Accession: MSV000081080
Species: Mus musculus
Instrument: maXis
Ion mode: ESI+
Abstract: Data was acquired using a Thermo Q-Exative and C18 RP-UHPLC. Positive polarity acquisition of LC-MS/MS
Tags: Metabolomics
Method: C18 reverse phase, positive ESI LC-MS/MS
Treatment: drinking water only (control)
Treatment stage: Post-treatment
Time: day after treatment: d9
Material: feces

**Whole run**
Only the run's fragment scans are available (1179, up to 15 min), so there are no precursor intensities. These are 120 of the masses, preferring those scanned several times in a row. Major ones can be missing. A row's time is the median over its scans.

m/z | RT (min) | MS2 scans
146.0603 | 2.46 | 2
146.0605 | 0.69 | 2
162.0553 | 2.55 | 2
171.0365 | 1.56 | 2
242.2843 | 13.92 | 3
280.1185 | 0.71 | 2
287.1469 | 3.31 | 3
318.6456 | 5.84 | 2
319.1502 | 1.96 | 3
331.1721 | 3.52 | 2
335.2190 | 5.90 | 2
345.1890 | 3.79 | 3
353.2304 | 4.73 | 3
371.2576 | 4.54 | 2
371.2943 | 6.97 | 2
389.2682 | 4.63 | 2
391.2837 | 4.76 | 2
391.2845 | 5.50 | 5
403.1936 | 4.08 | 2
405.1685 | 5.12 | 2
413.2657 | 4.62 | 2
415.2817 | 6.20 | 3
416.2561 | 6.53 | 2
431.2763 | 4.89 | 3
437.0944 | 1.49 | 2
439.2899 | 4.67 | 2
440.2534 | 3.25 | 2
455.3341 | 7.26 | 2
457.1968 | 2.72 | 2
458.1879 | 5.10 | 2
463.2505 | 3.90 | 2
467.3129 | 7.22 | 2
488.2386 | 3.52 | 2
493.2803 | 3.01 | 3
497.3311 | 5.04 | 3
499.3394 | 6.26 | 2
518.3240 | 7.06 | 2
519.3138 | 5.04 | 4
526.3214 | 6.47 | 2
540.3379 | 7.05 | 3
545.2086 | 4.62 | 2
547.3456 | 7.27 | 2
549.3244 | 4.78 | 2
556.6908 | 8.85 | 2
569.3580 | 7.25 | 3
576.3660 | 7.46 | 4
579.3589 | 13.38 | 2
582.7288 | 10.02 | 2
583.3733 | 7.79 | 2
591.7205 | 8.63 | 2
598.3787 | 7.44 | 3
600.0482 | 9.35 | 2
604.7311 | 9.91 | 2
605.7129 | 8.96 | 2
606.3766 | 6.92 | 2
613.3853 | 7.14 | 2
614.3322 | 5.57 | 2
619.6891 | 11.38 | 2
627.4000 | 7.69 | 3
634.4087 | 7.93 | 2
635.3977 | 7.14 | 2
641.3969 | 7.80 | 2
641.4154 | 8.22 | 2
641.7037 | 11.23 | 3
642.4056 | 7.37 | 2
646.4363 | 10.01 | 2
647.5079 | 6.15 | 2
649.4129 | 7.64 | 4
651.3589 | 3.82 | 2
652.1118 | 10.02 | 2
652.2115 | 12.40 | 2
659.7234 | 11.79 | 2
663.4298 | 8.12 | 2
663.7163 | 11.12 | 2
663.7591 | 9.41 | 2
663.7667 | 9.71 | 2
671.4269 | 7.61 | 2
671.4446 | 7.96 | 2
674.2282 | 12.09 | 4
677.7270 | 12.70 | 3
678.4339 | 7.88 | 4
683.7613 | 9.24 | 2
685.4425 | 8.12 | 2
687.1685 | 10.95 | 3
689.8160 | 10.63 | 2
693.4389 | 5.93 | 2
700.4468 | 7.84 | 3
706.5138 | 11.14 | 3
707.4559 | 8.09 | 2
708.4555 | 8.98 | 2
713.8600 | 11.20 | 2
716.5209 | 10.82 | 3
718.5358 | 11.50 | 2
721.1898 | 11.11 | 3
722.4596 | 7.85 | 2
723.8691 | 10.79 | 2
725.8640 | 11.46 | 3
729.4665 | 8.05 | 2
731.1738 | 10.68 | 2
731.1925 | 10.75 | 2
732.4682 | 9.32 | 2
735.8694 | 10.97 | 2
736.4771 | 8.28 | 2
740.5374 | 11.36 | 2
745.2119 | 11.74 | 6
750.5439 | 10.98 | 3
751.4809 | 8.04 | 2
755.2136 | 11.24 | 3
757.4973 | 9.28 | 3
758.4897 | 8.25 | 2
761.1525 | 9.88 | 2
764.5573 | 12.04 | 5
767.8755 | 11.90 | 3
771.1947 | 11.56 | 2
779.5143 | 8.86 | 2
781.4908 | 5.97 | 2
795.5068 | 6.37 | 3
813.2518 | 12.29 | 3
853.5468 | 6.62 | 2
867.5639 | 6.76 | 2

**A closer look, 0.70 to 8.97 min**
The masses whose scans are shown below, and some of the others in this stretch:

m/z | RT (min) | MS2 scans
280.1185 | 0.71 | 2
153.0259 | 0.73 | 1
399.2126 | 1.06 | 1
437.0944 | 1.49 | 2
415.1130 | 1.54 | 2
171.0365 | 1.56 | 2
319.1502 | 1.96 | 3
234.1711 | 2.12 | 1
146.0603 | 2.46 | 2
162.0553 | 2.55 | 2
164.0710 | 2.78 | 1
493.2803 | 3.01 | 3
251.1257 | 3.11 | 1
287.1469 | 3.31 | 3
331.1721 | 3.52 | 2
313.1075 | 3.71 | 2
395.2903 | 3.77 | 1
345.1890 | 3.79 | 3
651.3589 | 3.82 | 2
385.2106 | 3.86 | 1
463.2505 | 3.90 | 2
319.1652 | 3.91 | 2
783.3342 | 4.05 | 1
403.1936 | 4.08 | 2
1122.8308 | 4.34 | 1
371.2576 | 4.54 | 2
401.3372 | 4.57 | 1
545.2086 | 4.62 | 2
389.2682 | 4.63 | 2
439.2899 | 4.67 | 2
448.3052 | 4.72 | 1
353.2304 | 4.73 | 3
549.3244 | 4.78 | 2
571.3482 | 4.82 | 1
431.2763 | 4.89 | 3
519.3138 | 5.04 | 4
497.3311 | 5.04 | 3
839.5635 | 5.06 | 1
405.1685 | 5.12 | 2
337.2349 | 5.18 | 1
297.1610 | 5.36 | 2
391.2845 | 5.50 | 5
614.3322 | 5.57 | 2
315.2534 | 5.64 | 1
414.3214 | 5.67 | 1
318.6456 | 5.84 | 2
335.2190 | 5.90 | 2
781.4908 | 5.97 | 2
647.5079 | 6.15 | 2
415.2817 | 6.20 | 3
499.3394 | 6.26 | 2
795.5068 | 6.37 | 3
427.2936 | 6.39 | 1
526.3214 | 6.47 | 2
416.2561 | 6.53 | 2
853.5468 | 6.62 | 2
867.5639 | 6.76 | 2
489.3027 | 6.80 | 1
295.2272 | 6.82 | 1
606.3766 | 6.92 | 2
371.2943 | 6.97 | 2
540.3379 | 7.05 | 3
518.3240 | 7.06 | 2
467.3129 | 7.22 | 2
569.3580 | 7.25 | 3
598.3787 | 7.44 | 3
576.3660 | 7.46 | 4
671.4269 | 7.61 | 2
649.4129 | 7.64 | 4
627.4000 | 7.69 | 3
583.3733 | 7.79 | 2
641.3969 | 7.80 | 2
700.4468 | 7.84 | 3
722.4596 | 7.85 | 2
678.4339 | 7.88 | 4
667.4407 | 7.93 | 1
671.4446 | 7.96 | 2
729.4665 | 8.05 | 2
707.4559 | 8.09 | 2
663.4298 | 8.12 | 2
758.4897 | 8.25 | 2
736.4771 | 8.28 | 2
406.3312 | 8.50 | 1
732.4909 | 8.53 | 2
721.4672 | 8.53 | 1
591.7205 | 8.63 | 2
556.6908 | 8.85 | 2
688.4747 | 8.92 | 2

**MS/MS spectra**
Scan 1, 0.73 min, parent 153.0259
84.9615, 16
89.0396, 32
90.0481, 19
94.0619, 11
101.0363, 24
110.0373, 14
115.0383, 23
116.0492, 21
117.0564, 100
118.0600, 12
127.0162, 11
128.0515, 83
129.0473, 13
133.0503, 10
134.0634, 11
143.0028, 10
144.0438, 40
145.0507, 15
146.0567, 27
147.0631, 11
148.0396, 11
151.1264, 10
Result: Low-mass fragments fit 89.0396 C7H5+. Formula: undetermined. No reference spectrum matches.

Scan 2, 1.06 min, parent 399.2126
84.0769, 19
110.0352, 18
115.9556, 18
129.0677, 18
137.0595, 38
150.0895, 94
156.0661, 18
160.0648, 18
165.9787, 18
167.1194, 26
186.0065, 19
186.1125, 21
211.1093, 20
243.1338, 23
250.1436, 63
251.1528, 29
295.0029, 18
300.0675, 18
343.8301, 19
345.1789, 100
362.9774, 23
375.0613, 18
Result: Losses from the precursor: 3 H2O to 345.1789. Formula: undetermined. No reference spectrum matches.

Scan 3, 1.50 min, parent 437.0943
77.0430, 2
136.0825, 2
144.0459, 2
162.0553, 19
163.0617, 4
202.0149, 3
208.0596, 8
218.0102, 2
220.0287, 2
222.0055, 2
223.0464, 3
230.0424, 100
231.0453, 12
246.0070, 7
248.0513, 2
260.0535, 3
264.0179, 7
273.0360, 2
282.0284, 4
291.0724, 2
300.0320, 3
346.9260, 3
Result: Tentative composition C20H18N2NaO8+. (p = 0.87).
Annotated peaks:
- m/z 230.0424 C10H9NNaO4+
- m/z 162.0553 C9H8NO2+

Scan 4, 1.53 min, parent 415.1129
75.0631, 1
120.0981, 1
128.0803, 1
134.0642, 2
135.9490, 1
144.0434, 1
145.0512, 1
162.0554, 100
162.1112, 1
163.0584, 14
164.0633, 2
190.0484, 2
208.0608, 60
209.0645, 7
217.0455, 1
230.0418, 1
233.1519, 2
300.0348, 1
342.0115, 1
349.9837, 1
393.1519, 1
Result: The ion is C20H19N2O8+. (p = 0.98).
Annotated peaks:
- m/z 208.0608 C10H10NO4+
- m/z 162.0554 C9H8NO2+

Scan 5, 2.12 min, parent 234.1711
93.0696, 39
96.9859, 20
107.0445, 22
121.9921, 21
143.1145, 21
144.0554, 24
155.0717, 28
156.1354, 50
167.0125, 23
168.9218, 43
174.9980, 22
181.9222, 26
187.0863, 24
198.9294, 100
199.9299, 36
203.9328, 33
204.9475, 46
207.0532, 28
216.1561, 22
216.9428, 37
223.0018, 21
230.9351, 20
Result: Formula: undetermined. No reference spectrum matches.

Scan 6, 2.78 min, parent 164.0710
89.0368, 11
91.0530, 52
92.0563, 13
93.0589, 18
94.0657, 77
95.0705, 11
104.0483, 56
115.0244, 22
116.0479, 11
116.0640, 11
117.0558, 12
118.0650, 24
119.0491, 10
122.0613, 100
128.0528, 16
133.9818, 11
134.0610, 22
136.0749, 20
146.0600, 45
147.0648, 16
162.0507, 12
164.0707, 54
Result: The ion is C9H10NO2+. (p = 1.00).
Annotated peaks:
- m/z 164.0707 C9H10NO2+ precursor
- m/z 146.0600 C9H8NO+
- m/z 136.0749 C8H10NO+
- m/z 134.0610 C8H8NO+
- m/z 122.0613 C7H8NO+
- m/z 119.0491 C8H7O+
- m/z 118.0650 C8H8N+
- m/z 104.0483 C7H6N+
- m/z 94.0657 C6H8N+
- m/z 91.0530 C7H7+

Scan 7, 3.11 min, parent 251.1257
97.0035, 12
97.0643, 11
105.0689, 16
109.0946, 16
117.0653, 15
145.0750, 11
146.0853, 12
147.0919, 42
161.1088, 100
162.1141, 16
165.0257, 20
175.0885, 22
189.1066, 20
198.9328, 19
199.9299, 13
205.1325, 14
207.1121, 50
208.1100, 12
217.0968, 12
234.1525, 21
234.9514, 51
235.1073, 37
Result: Losses from the precursor: C6H10O4 to 105.0689. Low-mass fragments fit 117.0653 C4H9N2O2+. Formula: undetermined. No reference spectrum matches.

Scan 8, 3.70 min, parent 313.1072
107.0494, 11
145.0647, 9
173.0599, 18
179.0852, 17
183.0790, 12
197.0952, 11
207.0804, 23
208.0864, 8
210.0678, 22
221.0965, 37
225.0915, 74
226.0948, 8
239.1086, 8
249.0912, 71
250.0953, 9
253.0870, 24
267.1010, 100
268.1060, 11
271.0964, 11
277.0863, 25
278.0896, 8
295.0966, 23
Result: Likely formula C18H16O5 ([M+H]+, ion C18H17O5+). (p = 0.89).
Annotated peaks:
- m/z 295.0966 C18H15O4+
- m/z 277.0863 C18H13O3+
- m/z 271.0964 C16H15O4+
- m/z 267.1010 C17H15O3+
- m/z 253.0870 C16H13O3+
- m/z 249.0912 C17H13O2+
- m/z 239.1086 C16H15O2+
- m/z 225.0915 C15H13O2+
- m/z 221.0965 C16H13O+
- m/z 207.0804 C15H11O+
- m/z 197.0952 C14H13O+
- m/z 183.0790 C13H11O+
- m/z 179.0852 C14H11+
- m/z 173.0599 C11H9O2+
- m/z 145.0647 C10H9O+
- m/z 107.0494 C7H7O+

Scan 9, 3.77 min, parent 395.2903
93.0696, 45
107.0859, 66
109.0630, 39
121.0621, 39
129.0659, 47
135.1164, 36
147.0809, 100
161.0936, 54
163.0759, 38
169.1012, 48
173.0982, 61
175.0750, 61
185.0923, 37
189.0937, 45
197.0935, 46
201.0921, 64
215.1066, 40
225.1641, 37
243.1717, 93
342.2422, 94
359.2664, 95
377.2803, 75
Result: Tentative composition C22H39N2O4+. (p = 0.54).
Annotated peaks:
- m/z 377.2803 C22H37N2O3+
- m/z 359.2664 C22H35N2O2+
- m/z 342.2422 C22H32NO2+
- m/z 243.1717 C12H23N2O3+
- m/z 215.1066 C14H15O2+
- m/z 201.0921 C13H13O2+
- m/z 197.0935 C9H13N2O3+
- m/z 185.0923 C8H13N2O3+
- m/z 175.0750 C11H11O2+
- m/z 169.1012 C13H13+
- m/z 163.0759 C10H11O2+
- m/z 147.0809 C10H11O+
- m/z 135.1164 C10H15+
- m/z 129.0659 C5H9N2O2+
- m/z 121.0621 C3H9N2O3+
- m/z 107.0859 C8H11+
- m/z 93.0696 C7H9+

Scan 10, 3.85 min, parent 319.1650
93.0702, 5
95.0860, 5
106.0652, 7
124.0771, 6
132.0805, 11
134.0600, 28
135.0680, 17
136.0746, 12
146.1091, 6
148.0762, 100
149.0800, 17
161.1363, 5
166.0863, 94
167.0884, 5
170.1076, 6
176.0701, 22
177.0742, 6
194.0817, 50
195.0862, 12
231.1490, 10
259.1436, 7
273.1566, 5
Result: Likely formula C17H22N2O4 ([M+H]+, ion C17H23N2O4+). (p = 0.85).
Annotated peaks:
- m/z 259.1436 C15H19N2O2+
- m/z 231.1490 C14H19N2O+
- m/z 194.0817 C10H12NO3+
- m/z 176.0701 C10H10NO2+
- m/z 166.0863 C9H12NO2+
- m/z 148.0762 C9H10NO+
- m/z 136.0746 C8H10NO+
- m/z 134.0600 C8H8NO+
- m/z 132.0805 C9H10N+
- m/z 106.0652 C7H8N+
- m/z 95.0860 C7H11+
- m/z 93.0702 C7H9+

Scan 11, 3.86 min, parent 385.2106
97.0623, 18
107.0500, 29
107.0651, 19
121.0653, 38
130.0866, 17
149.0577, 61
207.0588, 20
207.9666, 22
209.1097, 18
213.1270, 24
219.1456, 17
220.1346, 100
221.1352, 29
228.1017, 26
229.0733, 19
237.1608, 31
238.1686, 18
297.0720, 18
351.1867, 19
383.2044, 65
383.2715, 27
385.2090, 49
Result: Tentative composition C22H29N2O4+. This scan alone may not settle the call. Some main peaks are unassigned, so the spectrum may be mixed.

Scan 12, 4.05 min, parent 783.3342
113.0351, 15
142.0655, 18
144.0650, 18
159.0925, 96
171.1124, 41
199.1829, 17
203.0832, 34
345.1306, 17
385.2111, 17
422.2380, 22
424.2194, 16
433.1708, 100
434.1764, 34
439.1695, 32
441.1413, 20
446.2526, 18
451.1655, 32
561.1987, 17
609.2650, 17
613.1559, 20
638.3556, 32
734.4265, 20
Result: Low-mass fragments fit 142.0655 C10H8N+. Formula: undetermined. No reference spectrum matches.

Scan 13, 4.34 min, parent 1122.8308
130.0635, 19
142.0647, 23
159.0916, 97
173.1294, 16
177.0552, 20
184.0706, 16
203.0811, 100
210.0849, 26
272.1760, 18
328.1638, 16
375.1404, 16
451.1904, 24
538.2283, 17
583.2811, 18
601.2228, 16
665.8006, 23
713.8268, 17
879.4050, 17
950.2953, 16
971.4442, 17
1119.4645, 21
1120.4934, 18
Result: Formula: undetermined. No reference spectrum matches.

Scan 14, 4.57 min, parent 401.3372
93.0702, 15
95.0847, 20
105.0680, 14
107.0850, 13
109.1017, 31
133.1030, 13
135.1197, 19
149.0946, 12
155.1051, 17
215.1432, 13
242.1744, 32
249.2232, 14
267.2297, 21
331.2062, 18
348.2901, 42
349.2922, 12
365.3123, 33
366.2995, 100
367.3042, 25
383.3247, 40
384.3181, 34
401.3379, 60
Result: Likely formula C22H44N2O4 ([M+H]+, ion C22H45N2O4+). (p = 0.93).
Annotated peaks:
- m/z 401.3379 C22H45N2O4+ precursor
- m/z 383.3247 C22H43N2O3+
- m/z 366.2995 C22H40NO3+
- m/z 348.2901 C22H38NO2+
- m/z 267.2297 C17H31O2+
- m/z 242.1744 C13H24NO3+
- m/z 215.1432 C15H19O+
- m/z 109.1017 C8H13+
- m/z 107.0850 C8H11+
- m/z 95.0847 C7H11+
- m/z 93.0702 C7H9+

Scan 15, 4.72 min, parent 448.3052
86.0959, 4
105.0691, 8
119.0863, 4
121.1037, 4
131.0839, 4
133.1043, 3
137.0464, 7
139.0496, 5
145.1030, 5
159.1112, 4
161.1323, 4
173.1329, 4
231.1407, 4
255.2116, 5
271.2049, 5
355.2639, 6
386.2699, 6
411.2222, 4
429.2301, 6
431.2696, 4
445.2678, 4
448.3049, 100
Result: The ion is C26H42NO5+. (p = 0.91).
Annotated peaks:
- m/z 448.3049 C26H42NO5+ precursor
- m/z 386.2699 C24H36NO3+
- m/z 355.2639 C24H35O2+
- m/z 271.2049 C19H27O+
- m/z 255.2116 C19H27+
- m/z 173.1329 C13H17+
- m/z 161.1323 C12H17+
- m/z 119.0863 C9H11+
- m/z 105.0691 C8H9+
- m/z 86.0959 C5H12N+

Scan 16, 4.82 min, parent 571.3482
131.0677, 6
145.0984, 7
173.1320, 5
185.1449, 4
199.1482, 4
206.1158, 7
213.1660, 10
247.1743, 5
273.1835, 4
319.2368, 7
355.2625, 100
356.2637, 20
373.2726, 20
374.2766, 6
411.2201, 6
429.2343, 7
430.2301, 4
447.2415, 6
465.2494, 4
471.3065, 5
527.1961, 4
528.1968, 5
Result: The ion is C30H51O10+. Some main peaks are unassigned, so the spectrum may be mixed.

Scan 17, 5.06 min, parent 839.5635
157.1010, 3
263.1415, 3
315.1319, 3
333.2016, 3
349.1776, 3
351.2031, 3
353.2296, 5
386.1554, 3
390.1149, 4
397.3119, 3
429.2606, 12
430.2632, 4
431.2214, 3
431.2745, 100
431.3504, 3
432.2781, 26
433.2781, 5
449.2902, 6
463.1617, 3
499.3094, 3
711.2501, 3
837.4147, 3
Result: The ion is C48H80NaO10+. (p = 1.00)

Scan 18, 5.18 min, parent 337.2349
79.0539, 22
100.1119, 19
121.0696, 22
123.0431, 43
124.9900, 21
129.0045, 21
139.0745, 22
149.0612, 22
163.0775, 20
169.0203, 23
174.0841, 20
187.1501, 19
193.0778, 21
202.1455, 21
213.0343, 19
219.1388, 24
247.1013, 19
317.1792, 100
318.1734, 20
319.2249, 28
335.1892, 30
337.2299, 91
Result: Losses from the precursor: H2O to 319.2249. Low-mass fragments fit 100.1119 C6H14N+, 79.0539 C6H7+. Formula: undetermined. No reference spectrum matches.

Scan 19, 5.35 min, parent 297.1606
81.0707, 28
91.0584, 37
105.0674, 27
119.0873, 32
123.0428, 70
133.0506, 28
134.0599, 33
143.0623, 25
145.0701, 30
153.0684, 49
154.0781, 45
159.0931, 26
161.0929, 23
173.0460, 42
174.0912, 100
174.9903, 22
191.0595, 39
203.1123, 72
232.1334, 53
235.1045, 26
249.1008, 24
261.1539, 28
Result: Tentative composition C18H21N2O2+. Some main peaks are unassigned, so the spectrum may be mixed.

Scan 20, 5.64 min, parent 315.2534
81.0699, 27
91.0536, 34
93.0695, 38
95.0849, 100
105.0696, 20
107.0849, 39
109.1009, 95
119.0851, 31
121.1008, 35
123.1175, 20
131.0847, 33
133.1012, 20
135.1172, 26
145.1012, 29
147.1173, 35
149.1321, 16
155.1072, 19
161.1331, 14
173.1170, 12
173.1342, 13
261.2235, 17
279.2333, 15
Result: Likely formula C18H34O4 ([M+H]+, ion C18H35O4+). (p = 0.82).
Annotated peaks:
- m/z 279.2333 C18H31O2+
- m/z 173.1170 C9H17O3+
- m/z 161.1331 C12H17+
- m/z 155.1072 C9H15O2+
- m/z 149.1321 C11H17+
- m/z 147.1173 C11H15+
- m/z 145.1012 C11H13+
- m/z 135.1172 C10H15+
- m/z 133.1012 C10H13+
- m/z 131.0847 C10H11+
- m/z 123.1175 C9H15+
- m/z 121.1008 C9H13+
- m/z 119.0851 C9H11+
- m/z 109.1009 C8H13+
- m/z 107.0849 C8H11+
- m/z 105.0696 C8H9+
- m/z 95.0849 C7H11+
- m/z 93.0695 C7H9+
- m/z 91.0536 C7H7+
- m/z 81.0699 C6H9+
Chance of each structure for C18H34O4 [M+H]+:
- 18-hydroxy-(9,10)-epoxy-octadecanoate, O=C(O)CCCCCCCC1OC1CCCCCCCCO (11%)
- none of these (89%)

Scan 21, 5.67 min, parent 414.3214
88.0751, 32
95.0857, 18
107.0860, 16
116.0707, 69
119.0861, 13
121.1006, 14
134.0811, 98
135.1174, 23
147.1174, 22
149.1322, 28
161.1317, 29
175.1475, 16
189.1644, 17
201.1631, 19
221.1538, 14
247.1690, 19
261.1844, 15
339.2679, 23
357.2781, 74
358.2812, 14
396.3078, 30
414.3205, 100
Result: Likely formula C23H43NO5 ([M+H]+, ion C23H44NO5+). (p = 0.75).
Annotated peaks:
- m/z 414.3205 C23H44NO5+ precursor
- m/z 396.3078 C23H42NO4+
- m/z 221.1538 C14H21O2+
- m/z 201.1631 C15H21+
- m/z 189.1644 C14H21+
- m/z 175.1475 C13H19+
- m/z 161.1317 C12H17+
- m/z 149.1322 C11H17+
- m/z 147.1174 C11H15+
- m/z 135.1174 C10H15+
- m/z 134.0811 C5H12NO3+
- m/z 121.1006 C9H13+
- m/z 119.0861 C9H11+
- m/z 116.0707 C5H10NO2+
- m/z 107.0860 C8H11+
- m/z 95.0857 C7H11+
- m/z 88.0751 C4H10NO+

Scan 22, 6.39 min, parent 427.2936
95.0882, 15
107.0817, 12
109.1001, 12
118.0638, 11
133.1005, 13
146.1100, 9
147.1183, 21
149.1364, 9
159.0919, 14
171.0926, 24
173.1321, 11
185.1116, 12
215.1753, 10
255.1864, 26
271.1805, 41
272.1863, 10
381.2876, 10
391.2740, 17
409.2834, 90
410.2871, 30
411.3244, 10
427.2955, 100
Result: The ion is C26H39N2O3+. (p = 0.97).
Annotated peaks:
- m/z 427.2955 C26H39N2O3+ precursor
- m/z 409.2834 C26H37N2O2+
- m/z 391.2740 C26H35N2O+
- m/z 381.2876 C25H37N2O+
- m/z 271.1805 C17H23N2O+
- m/z 255.1864 C17H23N2+
- m/z 215.1753 C11H23N2O2+
- m/z 173.1321 C13H17+
- m/z 171.0926 C11H11N2+
- m/z 159.0919 C10H11N2+
- m/z 133.1005 C10H13+
- m/z 118.0638 C8H8N+
- m/z 109.1001 C8H13+
- m/z 107.0817 C3H11N2O2+

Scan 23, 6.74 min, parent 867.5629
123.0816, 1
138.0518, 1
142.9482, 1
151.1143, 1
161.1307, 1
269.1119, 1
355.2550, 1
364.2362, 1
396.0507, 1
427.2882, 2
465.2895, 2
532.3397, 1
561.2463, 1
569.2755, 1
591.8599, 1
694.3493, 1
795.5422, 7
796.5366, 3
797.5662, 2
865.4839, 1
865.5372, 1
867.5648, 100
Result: Low-mass fragments fit 123.0816 C8H11O+. Formula: undetermined. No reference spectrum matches.

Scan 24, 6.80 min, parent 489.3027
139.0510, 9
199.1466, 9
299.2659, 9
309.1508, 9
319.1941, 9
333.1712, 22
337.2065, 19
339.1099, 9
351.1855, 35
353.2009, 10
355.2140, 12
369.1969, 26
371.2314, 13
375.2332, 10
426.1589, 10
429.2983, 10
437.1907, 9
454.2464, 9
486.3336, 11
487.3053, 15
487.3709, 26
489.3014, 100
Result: Formula: undetermined. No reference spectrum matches.

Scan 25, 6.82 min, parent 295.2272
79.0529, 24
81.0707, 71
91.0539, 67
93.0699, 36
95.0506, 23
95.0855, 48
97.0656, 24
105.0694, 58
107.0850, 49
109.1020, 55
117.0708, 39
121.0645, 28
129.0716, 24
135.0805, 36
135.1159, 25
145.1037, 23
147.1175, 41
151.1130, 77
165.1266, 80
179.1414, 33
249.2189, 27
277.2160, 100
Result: The ion is C18H31O3+. (p = 1.00).
Annotated peaks:
- m/z 277.2160 C18H29O2+
- m/z 165.1266 C11H17O+
- m/z 151.1130 C10H15O+
- m/z 147.1175 C11H15+
- m/z 135.1159 C10H15+
- m/z 135.0805 C9H11O+
- m/z 121.0645 C8H9O+
- m/z 117.0708 C9H9+
- m/z 109.1020 C8H13+
- m/z 107.0850 C8H11+
- m/z 105.0694 C8H9+
- m/z 97.0656 C6H9O+
- m/z 95.0855 C7H11+
- m/z 93.0699 C7H9+
- m/z 91.0539 C7H7+
- m/z 81.0707 C6H9+

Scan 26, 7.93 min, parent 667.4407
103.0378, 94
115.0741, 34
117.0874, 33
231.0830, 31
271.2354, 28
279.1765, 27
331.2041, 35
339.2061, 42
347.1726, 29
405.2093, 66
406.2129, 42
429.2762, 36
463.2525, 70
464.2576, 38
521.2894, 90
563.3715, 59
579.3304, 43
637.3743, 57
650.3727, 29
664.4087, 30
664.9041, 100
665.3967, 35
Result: Low-mass fragments fit 103.0378 C4H7O3+. Formula: undetermined. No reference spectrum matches.

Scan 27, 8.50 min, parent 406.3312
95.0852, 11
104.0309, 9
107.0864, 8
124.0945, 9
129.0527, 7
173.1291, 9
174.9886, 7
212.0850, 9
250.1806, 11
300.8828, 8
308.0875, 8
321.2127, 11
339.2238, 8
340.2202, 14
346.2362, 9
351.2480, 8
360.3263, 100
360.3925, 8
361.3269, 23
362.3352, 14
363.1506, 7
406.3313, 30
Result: The ion is C25H44NO3+. (p = 0.95).
Annotated peaks:
- m/z 406.3313 C25H44NO3+ precursor
- m/z 360.3263 C24H42NO+
- m/z 250.1806 C15H24NO2+
- m/z 107.0864 C8H11+
- m/z 95.0852 C7H11+

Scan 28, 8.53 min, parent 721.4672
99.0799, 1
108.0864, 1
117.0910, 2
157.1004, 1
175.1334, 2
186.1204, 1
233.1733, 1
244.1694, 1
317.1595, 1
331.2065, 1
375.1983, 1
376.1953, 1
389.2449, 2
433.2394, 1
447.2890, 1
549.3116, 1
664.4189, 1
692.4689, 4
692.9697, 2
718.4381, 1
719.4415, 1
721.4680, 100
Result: Formula: undetermined. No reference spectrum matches.

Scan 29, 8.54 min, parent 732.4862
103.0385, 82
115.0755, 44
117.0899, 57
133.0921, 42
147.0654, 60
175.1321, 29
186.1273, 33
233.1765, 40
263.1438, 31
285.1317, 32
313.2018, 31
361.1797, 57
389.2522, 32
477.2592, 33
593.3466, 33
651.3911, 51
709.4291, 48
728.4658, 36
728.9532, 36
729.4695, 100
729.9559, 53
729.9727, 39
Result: Low-mass fragments fit 103.0385 C4H7O3+. Formula: undetermined. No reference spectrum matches.

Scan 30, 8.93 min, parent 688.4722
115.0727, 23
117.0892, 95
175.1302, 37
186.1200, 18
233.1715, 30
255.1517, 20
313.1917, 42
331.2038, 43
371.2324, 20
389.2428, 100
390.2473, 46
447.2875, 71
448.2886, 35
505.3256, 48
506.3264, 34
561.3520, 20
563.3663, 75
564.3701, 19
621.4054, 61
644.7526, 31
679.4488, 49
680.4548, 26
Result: Formula: undetermined. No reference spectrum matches.

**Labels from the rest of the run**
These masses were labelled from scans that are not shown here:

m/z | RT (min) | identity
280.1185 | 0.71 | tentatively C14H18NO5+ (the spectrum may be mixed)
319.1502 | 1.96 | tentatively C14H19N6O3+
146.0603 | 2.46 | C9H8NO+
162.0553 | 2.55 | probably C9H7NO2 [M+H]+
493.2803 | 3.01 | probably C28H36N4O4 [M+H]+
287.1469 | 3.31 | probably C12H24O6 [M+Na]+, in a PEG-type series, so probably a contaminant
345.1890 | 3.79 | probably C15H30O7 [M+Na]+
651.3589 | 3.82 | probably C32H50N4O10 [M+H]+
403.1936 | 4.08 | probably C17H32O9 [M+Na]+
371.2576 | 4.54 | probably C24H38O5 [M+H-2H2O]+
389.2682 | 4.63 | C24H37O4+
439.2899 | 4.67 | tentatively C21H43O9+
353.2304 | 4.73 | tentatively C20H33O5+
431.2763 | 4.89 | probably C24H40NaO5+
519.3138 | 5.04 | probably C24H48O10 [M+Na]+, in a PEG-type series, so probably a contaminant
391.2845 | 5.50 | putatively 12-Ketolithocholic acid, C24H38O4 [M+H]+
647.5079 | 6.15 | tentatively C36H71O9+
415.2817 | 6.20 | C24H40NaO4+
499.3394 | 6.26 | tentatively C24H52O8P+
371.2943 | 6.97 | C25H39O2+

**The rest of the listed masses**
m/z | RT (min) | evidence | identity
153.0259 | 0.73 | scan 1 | unassigned
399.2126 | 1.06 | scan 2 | unassigned
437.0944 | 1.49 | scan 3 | tentatively C20H18N2NaO8+
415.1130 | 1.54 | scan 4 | C20H19N2O8+
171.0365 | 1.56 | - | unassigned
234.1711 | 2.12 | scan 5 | unassigned
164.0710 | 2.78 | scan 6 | C9H10NO2+
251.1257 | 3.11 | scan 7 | unassigned
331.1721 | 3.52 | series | likely an ethoxylated polymer, one of a series 44.026 Da apart in neutral mass
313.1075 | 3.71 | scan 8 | probably C18H16O5 [M+H]+
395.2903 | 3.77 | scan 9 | tentatively C22H39N2O4+
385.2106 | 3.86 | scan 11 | tentatively C22H29N2O4+ (the spectrum may be mixed)
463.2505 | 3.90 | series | likely an ethoxylated polymer, one of a series 44.026 Da apart in neutral mass
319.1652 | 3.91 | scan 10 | probably C17H22N2O4 [M+H]+
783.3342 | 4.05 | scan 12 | unassigned
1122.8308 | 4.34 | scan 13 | unassigned
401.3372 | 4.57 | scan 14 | probably C22H44N2O4 [M+H]+
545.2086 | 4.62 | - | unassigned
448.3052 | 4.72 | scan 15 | C26H42NO5+
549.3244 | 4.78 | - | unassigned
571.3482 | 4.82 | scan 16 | probably C30H51O10+ (the spectrum may be mixed)
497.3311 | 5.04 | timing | probably [M+H]+ of the molecule that gives 519.3138 (C24H48O10), in a PEG-type series, so probably a contaminant
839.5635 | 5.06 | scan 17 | C48H80NaO10+
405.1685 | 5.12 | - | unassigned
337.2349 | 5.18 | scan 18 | unassigned
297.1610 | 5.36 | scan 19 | tentatively C18H21N2O2+ (the spectrum may be mixed)
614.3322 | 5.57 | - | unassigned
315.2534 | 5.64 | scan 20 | probably C18H34O4 [M+H]+
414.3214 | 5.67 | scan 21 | probably C23H43NO5 [M+H]+
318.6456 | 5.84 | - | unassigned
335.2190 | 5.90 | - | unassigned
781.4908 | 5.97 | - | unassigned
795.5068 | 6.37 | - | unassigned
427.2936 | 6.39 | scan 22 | C26H39N2O3+
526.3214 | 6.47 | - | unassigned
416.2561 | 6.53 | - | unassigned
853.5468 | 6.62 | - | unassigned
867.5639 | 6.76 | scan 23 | unassigned
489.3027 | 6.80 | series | likely an ethoxylated polymer, one of a series 44.026 Da apart in neutral mass
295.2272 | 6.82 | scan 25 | C18H31O3+
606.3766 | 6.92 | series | likely an ethoxylated polymer, one of a series 44.026 Da apart in neutral mass
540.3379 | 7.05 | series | likely an ethoxylated polymer, one of a series 44.026 Da apart in neutral mass
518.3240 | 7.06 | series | likely an ethoxylated polymer, one of a series 44.026 Da apart in neutral mass
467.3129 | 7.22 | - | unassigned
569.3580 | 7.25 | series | likely an ethoxylated polymer, one of a series 44.026 Da apart in neutral mass
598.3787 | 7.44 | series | likely an ethoxylated polymer, one of a series 44.026 Da apart in neutral mass
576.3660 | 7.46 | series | likely an ethoxylated polymer, one of a series 44.026 Da apart in neutral mass
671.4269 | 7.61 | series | likely an ethoxylated polymer, one of a series 44.026 Da apart in neutral mass
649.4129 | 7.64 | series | likely an ethoxylated polymer, one of a series 44.026 Da apart in neutral mass
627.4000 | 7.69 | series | likely an ethoxylated polymer, one of a series 44.026 Da apart in neutral mass
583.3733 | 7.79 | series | likely an ethoxylated polymer, one of a series 44.026 Da apart in neutral mass
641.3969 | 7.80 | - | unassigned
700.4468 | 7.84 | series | likely an ethoxylated polymer, one of a series 44.026 Da apart in neutral mass
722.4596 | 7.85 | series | likely an ethoxylated polymer, one of a series 44.026 Da apart in neutral mass
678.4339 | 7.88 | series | likely an ethoxylated polymer, one of a series 44.026 Da apart in neutral mass
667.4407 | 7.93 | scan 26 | unassigned
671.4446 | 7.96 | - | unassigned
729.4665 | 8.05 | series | likely an ethoxylated polymer, one of a series 44.026 Da apart in neutral mass
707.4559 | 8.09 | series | likely an ethoxylated polymer, one of a series 44.026 Da apart in neutral mass
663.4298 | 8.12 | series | likely an ethoxylated polymer, one of a series 44.026 Da apart in neutral mass
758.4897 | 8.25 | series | likely an ethoxylated polymer, one of a series 44.026 Da apart in neutral mass
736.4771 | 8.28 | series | likely an ethoxylated polymer, one of a series 44.026 Da apart in neutral mass
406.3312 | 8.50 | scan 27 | C25H44NO3+
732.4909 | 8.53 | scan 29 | unassigned
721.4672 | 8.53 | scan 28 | unassigned
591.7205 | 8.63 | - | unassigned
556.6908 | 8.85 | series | likely an ethoxylated polymer, one of a series 44.026 Da apart in neutral mass
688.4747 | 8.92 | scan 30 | unassigned

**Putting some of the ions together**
- At 5.04 min, 2 masses probably come from one molecule, C24H48O10, in a PEG-type series, so probably a contaminant: 519.3138 [M+Na]+ and 497.3311 [M+H]+.